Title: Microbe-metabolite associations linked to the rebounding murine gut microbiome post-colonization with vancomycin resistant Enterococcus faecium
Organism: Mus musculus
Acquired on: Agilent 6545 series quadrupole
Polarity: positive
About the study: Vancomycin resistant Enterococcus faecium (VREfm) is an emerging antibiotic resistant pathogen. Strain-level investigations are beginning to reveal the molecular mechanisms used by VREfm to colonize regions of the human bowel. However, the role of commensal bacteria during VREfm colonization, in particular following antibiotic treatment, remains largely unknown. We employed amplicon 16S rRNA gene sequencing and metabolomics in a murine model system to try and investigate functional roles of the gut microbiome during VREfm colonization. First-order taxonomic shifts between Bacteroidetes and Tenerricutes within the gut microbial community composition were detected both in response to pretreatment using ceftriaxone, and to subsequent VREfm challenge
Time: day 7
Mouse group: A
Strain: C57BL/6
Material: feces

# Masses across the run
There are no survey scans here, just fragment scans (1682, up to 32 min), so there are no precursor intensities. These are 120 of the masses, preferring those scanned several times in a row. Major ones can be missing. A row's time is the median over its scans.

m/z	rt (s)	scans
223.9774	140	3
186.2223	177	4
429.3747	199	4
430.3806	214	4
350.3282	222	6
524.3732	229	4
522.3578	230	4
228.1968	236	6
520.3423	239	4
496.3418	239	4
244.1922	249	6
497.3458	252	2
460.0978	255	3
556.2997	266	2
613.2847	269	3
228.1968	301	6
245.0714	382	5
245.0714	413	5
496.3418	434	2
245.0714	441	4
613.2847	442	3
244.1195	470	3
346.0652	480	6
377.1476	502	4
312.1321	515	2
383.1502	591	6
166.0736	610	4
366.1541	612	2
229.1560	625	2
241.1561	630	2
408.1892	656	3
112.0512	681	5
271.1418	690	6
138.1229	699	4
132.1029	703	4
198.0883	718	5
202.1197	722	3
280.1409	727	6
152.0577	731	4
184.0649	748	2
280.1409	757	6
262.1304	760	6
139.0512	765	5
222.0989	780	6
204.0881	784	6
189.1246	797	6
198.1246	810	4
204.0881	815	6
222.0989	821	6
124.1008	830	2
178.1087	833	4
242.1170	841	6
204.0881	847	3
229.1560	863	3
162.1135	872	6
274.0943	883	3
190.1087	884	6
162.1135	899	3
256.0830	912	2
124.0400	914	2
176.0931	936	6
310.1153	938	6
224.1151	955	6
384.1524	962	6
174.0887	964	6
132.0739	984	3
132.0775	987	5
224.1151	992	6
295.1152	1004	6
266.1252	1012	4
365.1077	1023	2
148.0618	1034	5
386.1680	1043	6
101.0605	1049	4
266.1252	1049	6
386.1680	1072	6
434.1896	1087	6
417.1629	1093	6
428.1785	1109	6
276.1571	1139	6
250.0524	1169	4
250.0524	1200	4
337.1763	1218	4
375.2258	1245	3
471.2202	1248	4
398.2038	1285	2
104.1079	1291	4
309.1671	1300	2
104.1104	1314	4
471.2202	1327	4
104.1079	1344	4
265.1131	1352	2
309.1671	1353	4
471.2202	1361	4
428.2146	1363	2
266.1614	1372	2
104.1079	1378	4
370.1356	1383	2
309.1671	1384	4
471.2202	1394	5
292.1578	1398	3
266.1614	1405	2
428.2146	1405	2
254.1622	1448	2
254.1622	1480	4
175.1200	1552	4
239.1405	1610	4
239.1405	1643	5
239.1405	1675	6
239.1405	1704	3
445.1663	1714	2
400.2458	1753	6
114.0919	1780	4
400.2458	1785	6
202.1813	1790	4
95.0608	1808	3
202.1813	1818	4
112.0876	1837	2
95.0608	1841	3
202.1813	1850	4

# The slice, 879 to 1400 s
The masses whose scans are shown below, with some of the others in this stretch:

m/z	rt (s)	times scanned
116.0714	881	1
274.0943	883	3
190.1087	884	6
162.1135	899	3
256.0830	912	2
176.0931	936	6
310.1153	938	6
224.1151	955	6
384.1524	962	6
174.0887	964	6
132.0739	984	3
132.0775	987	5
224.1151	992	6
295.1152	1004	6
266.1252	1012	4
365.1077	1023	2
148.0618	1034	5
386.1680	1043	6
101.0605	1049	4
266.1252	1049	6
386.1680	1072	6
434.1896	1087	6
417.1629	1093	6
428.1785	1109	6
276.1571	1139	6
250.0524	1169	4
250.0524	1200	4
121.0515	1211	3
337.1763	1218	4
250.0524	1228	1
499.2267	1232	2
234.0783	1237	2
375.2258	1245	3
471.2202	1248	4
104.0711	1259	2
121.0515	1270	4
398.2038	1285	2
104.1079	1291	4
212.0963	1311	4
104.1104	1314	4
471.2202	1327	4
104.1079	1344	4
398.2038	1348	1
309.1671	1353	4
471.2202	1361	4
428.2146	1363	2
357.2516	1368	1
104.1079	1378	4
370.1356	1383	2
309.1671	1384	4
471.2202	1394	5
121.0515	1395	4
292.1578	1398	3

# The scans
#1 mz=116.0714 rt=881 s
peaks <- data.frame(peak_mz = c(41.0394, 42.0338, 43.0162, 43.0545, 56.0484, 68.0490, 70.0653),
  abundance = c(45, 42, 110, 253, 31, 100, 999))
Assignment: The precursor loses CH2O2 (formic acid (or H2O + CO)) to 70.0653. Characteristic ions: 70.0653 pyrrolinium (proline/pyrrolidine immonium). C5H9NO2, seen as [M+H]+. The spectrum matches Proline, O=C(O)C1CCCN1 (MSI level 2).

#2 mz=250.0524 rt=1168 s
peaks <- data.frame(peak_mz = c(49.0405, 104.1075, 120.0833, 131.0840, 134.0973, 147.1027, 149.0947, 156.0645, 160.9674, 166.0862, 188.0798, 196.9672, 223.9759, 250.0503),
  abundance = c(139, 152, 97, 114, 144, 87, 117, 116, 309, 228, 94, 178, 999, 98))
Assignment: Likely inorganic or metal-containing ion. This scan alone may not settle the call. (p = 0.78)

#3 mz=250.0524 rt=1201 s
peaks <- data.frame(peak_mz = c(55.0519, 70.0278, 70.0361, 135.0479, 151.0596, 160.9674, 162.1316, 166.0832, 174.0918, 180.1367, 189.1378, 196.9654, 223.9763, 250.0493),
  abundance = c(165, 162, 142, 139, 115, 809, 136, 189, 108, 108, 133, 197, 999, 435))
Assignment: Likely inorganic or metal-containing ion. This scan alone may not settle the call. (p = 0.78)

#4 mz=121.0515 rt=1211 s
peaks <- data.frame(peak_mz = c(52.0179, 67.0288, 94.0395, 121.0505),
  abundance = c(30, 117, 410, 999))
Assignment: Losses from the precursor: HCN to 94.0395. Assigned ions: 94.0395 C4H4N3+, 67.0288 C3H3N2+, 52.0179 C3H2N+. Likely Purine, c1ncc2nc[nH]c2n1 (C5H4N4, [M+H]+). (p = 0.86).
Structure candidates for C5H4N4 [M+H]+, most likely first: Purine, c1ncc2nc[nH]c2n1, p=86% | none of these, p=14%

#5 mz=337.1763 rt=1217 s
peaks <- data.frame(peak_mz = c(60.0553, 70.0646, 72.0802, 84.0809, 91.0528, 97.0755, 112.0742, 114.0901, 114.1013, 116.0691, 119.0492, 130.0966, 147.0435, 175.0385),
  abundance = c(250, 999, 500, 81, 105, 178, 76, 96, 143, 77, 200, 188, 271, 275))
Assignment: Low-mass fragments fit 97.0755 C5H9N2+, 84.0809 C5H10N+, 72.0802 C4H10N+, 70.0646 C4H8N+. Commonly read as 70.0646 (proline immonium), though other structures fit.

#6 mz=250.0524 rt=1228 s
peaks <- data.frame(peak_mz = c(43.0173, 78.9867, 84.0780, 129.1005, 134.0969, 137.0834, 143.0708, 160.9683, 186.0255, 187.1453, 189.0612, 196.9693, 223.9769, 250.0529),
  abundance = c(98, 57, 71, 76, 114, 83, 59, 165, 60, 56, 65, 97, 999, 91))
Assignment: Likely inorganic or metal-containing ion. This scan alone may not settle the call. (p = 0.78)

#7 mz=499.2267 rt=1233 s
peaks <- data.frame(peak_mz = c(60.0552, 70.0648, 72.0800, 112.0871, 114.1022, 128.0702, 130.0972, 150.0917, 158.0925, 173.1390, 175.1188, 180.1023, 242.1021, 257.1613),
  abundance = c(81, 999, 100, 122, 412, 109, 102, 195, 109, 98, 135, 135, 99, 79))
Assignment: Losses from the precursor: C12H20O10 to 175.1188. Best ion formula, uncertain: C18H35N4O12+. (p = 0.53).
Structure candidates for C18H34N4O12 [M+H]+, most likely first: NC(N)=NCCCC(NCC1(O)OCC(O)C(OC2OC(CO)C(O)C(O)C2O)C1O)C(=O)O, p=17% | N2-Maltulosylarginine, N=C(N)NCCCC(NCC1(O)OCC(OC2OC(CO)C(O)C(O)C2O)C(O)C1O)C(=O)O, p=4% | none of these, p=79%

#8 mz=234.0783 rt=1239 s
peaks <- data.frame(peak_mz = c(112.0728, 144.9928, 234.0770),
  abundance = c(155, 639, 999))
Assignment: Fragment formulas: 144.9928 C3H6NaO3S+, 112.0728 C4H11NNaO+. C7H17NNaO4S+; most likely C7H17NO4S as [M+Na]+. No structure assigned. (p = 0.88). Class: Organic sulfonic acids and derivatives.
Structure candidates for C7H17NO4S [M+Na]+, most likely first: C[N+](C)(CCO)CCCS(=O)(=O)[O-], p=51% | none of these, p=49%

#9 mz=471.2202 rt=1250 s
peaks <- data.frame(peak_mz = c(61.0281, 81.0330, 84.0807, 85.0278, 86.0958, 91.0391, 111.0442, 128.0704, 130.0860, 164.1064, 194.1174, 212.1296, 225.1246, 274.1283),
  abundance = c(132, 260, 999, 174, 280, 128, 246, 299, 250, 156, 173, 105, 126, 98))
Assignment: Assigned ions: 128.0704 C6H10NO2+, 86.0958 C5H12N+, 84.0807 C5H10N+. Best ion formula, uncertain: C18H35N2O12+. (p = 0.69).
Structure candidates for C18H34N2O12 [M+H]+, most likely first: NC(CCCCNCC(=O)C(O)C(OC1OC(CO)C(O)C(O)C1O)C(O)CO)C(=O)O, p=18% | NC(CCCCNCC1(O)OCC(O)C(OC2OC(CO)C(O)C(O)C2O)C1O)C(=O)O, p=5% | O=C(O)C(CCCCNCC(=O)C(O)C(O)C(O)CO)NCC(=O)C(O)C(O)C(O)CO, p=3% | none of these, p=74%

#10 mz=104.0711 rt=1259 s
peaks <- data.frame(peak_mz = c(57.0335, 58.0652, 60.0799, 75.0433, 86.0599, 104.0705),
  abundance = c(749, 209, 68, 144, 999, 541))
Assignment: Losses from the precursor: H2O to 86.0599, CH2O2 to 58.0652. [M+H]+ of C4H9NO2; probably 3-aminoisobutanoic acid, CC(CN)C(=O)O or a near isomer. (p = 0.82). Class: Carboxylic acids and derivatives.
Structure candidates for C4H9NO2 [M+H]+, most likely first: 3-aminoisobutanoic acid, CC(CN)C(=O)O, p=46% | none of these, p=54%

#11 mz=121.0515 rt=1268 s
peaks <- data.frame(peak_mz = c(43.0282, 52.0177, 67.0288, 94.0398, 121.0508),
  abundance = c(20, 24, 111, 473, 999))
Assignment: Losses from the precursor: HCN to 94.0398. Fragments: 94.0398 C4H4N3+, 67.0288 C3H3N2+. Likely Purine, c1ncc2nc[nH]c2n1 (C5H4N4, [M+H]+). (p = 0.86).
Structure candidates for C5H4N4 [M+H]+, most likely first: Purine, c1ncc2nc[nH]c2n1, p=86% | none of these, p=14%

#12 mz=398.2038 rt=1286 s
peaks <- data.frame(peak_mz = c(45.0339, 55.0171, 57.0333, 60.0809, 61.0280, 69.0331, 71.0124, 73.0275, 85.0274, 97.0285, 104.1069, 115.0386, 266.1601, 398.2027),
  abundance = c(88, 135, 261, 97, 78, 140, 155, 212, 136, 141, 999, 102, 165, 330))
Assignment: Losses from the precursor: C5H8O4 to 266.1601. Low-mass fragments fit 104.1069 C5H14NO+, 97.0285 C5H5O2+, 71.0124 C3H3O2+, 69.0331 C4H5O+, 57.0333 C3H5O+. Commonly read as 104.1069 (choline), though other structures fit.

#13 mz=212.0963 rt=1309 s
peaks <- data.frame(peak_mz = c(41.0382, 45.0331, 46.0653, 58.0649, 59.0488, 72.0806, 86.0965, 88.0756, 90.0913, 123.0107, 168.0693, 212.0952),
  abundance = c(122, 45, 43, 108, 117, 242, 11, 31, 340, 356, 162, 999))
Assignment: Peaks explained: 123.0107 C3H7O3S+, 90.0913 C4H12NO+, 72.0806 C4H10N+. The ion is C7H18NO4S+. (p = 1.00) Class: Organic sulfonic acids and derivatives.

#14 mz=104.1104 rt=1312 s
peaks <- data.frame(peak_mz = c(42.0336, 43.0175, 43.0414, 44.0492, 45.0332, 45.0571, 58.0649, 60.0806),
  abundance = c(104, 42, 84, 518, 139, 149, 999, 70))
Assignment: No annotation.

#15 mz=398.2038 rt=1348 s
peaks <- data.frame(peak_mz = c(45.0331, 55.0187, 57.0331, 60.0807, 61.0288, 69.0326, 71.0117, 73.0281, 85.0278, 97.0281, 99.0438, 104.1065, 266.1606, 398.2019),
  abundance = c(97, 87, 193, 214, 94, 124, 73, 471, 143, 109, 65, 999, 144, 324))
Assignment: Low-mass fragments fit 104.1065 C5H14NO+, 85.0278 C4H5O2+, 73.0281 C3H5O2+, 60.0807 C3H10N+, 57.0331 C3H5O+. Commonly read as 104.1065 (choline), though other structures fit.

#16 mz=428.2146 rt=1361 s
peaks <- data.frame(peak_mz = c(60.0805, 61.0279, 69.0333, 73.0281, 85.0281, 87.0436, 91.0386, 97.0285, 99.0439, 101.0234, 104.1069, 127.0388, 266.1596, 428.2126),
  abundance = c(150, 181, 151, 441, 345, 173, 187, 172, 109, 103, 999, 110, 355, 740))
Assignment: Losses from the precursor: C6H10O5 to 266.1596, C12H20O10 to 104.1069. Best ion formula, uncertain: C17H34NO11+. This spectrum alone may not be enough to confirm it. (p = 0.53)

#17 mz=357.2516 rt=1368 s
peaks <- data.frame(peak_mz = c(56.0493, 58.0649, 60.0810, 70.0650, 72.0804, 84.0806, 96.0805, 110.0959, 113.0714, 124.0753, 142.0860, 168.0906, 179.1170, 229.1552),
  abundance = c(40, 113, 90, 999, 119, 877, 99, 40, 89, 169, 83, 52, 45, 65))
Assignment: Best ion formula, uncertain: C17H33N4O4+. This spectrum alone may not be enough to confirm it. (p = 0.59)

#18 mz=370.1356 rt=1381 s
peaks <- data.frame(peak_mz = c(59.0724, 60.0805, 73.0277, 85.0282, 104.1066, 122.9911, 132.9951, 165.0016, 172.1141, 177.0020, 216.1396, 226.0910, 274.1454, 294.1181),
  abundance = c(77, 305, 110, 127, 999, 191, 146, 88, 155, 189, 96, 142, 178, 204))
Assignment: Low-mass fragments fit 104.1066 C5H14NO+, 85.0282 C4H5O2+, 73.0277 C3H5O2+, 60.0805 C3H10N+. Commonly read as 104.1066 (choline), though other structures fit.

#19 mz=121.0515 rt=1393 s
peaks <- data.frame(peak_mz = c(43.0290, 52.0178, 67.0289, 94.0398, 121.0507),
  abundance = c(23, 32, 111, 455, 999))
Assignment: Losses from the precursor: HCN to 94.0398. Fragments: 94.0398 C4H4N3+, 67.0289 C3H3N2+, 52.0178 C3H2N+. Likely Purine, c1ncc2nc[nH]c2n1 (C5H4N4, [M+H]+). (p = 0.86).
Structure candidates for C5H4N4 [M+H]+, most likely first: Purine, c1ncc2nc[nH]c2n1, p=86% | none of these, p=14%

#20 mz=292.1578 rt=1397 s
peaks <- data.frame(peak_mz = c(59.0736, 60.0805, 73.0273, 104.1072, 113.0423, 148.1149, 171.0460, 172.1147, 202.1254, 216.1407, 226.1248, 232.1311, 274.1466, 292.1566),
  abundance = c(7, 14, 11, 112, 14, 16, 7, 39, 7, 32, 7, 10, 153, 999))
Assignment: Low-mass fragments fit 104.1072 C5H14NO+, 60.0805 C3H10N+. Commonly read as 104.1072 (choline), though other structures fit.

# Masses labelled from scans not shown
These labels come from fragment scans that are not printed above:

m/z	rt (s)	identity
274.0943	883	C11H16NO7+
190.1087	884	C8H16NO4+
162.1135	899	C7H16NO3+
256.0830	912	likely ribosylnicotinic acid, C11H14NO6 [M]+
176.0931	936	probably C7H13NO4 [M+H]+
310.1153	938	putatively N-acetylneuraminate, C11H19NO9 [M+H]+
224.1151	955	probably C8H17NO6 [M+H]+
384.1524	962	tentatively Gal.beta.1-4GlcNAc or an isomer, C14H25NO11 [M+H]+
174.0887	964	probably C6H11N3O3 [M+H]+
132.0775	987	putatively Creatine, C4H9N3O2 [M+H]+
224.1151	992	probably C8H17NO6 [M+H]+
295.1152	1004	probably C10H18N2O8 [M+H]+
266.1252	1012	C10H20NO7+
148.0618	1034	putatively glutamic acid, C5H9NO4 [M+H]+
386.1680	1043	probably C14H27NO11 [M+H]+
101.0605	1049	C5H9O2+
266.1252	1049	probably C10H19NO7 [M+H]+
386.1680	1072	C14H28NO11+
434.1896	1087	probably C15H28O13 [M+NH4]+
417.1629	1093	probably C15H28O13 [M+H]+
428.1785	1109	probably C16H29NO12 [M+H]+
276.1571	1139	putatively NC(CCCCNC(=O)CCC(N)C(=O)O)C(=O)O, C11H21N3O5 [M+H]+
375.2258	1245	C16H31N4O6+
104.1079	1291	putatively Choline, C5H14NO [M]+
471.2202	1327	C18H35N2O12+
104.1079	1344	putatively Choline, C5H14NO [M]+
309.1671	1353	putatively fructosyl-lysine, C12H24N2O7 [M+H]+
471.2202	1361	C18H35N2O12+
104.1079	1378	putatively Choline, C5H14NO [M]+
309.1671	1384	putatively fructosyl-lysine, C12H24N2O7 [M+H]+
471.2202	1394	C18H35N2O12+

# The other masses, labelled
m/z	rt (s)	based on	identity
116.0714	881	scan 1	putatively Proline, C5H9NO2 [M+H]+
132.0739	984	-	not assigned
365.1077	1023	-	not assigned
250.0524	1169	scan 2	probably an inorganic or metal-containing ion
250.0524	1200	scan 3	probably an inorganic or metal-containing ion
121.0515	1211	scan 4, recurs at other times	likely Purine, C5H4N4 [M+H]+ (perhaps background, or a peak's tail)
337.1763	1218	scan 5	not assigned
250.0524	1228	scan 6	probably an inorganic or metal-containing ion
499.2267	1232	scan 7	tentatively C18H35N4O12+
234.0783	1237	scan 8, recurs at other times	probably C7H17NO4S [M+Na]+ (perhaps background, or a peak's tail)
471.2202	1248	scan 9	tentatively C18H35N2O12+
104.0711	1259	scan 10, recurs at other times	likely 3-aminoisobutanoic acid or an isomer, C4H9NO2 [M+H]+ (perhaps background, or a peak's tail)
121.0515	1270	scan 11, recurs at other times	likely Purine, C5H4N4 [M+H]+ (perhaps background, or a peak's tail)
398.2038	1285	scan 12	not assigned
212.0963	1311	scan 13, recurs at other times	C7H18NO4S+ (perhaps background, or a peak's tail)
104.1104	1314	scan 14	not assigned
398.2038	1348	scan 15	not assigned
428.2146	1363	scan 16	tentatively C17H34NO11+
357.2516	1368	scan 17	tentatively C17H33N4O4+
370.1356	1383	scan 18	not assigned
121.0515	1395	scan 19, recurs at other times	likely Purine, C5H4N4 [M+H]+ (perhaps background, or a peak's tail)
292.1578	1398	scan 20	not assigned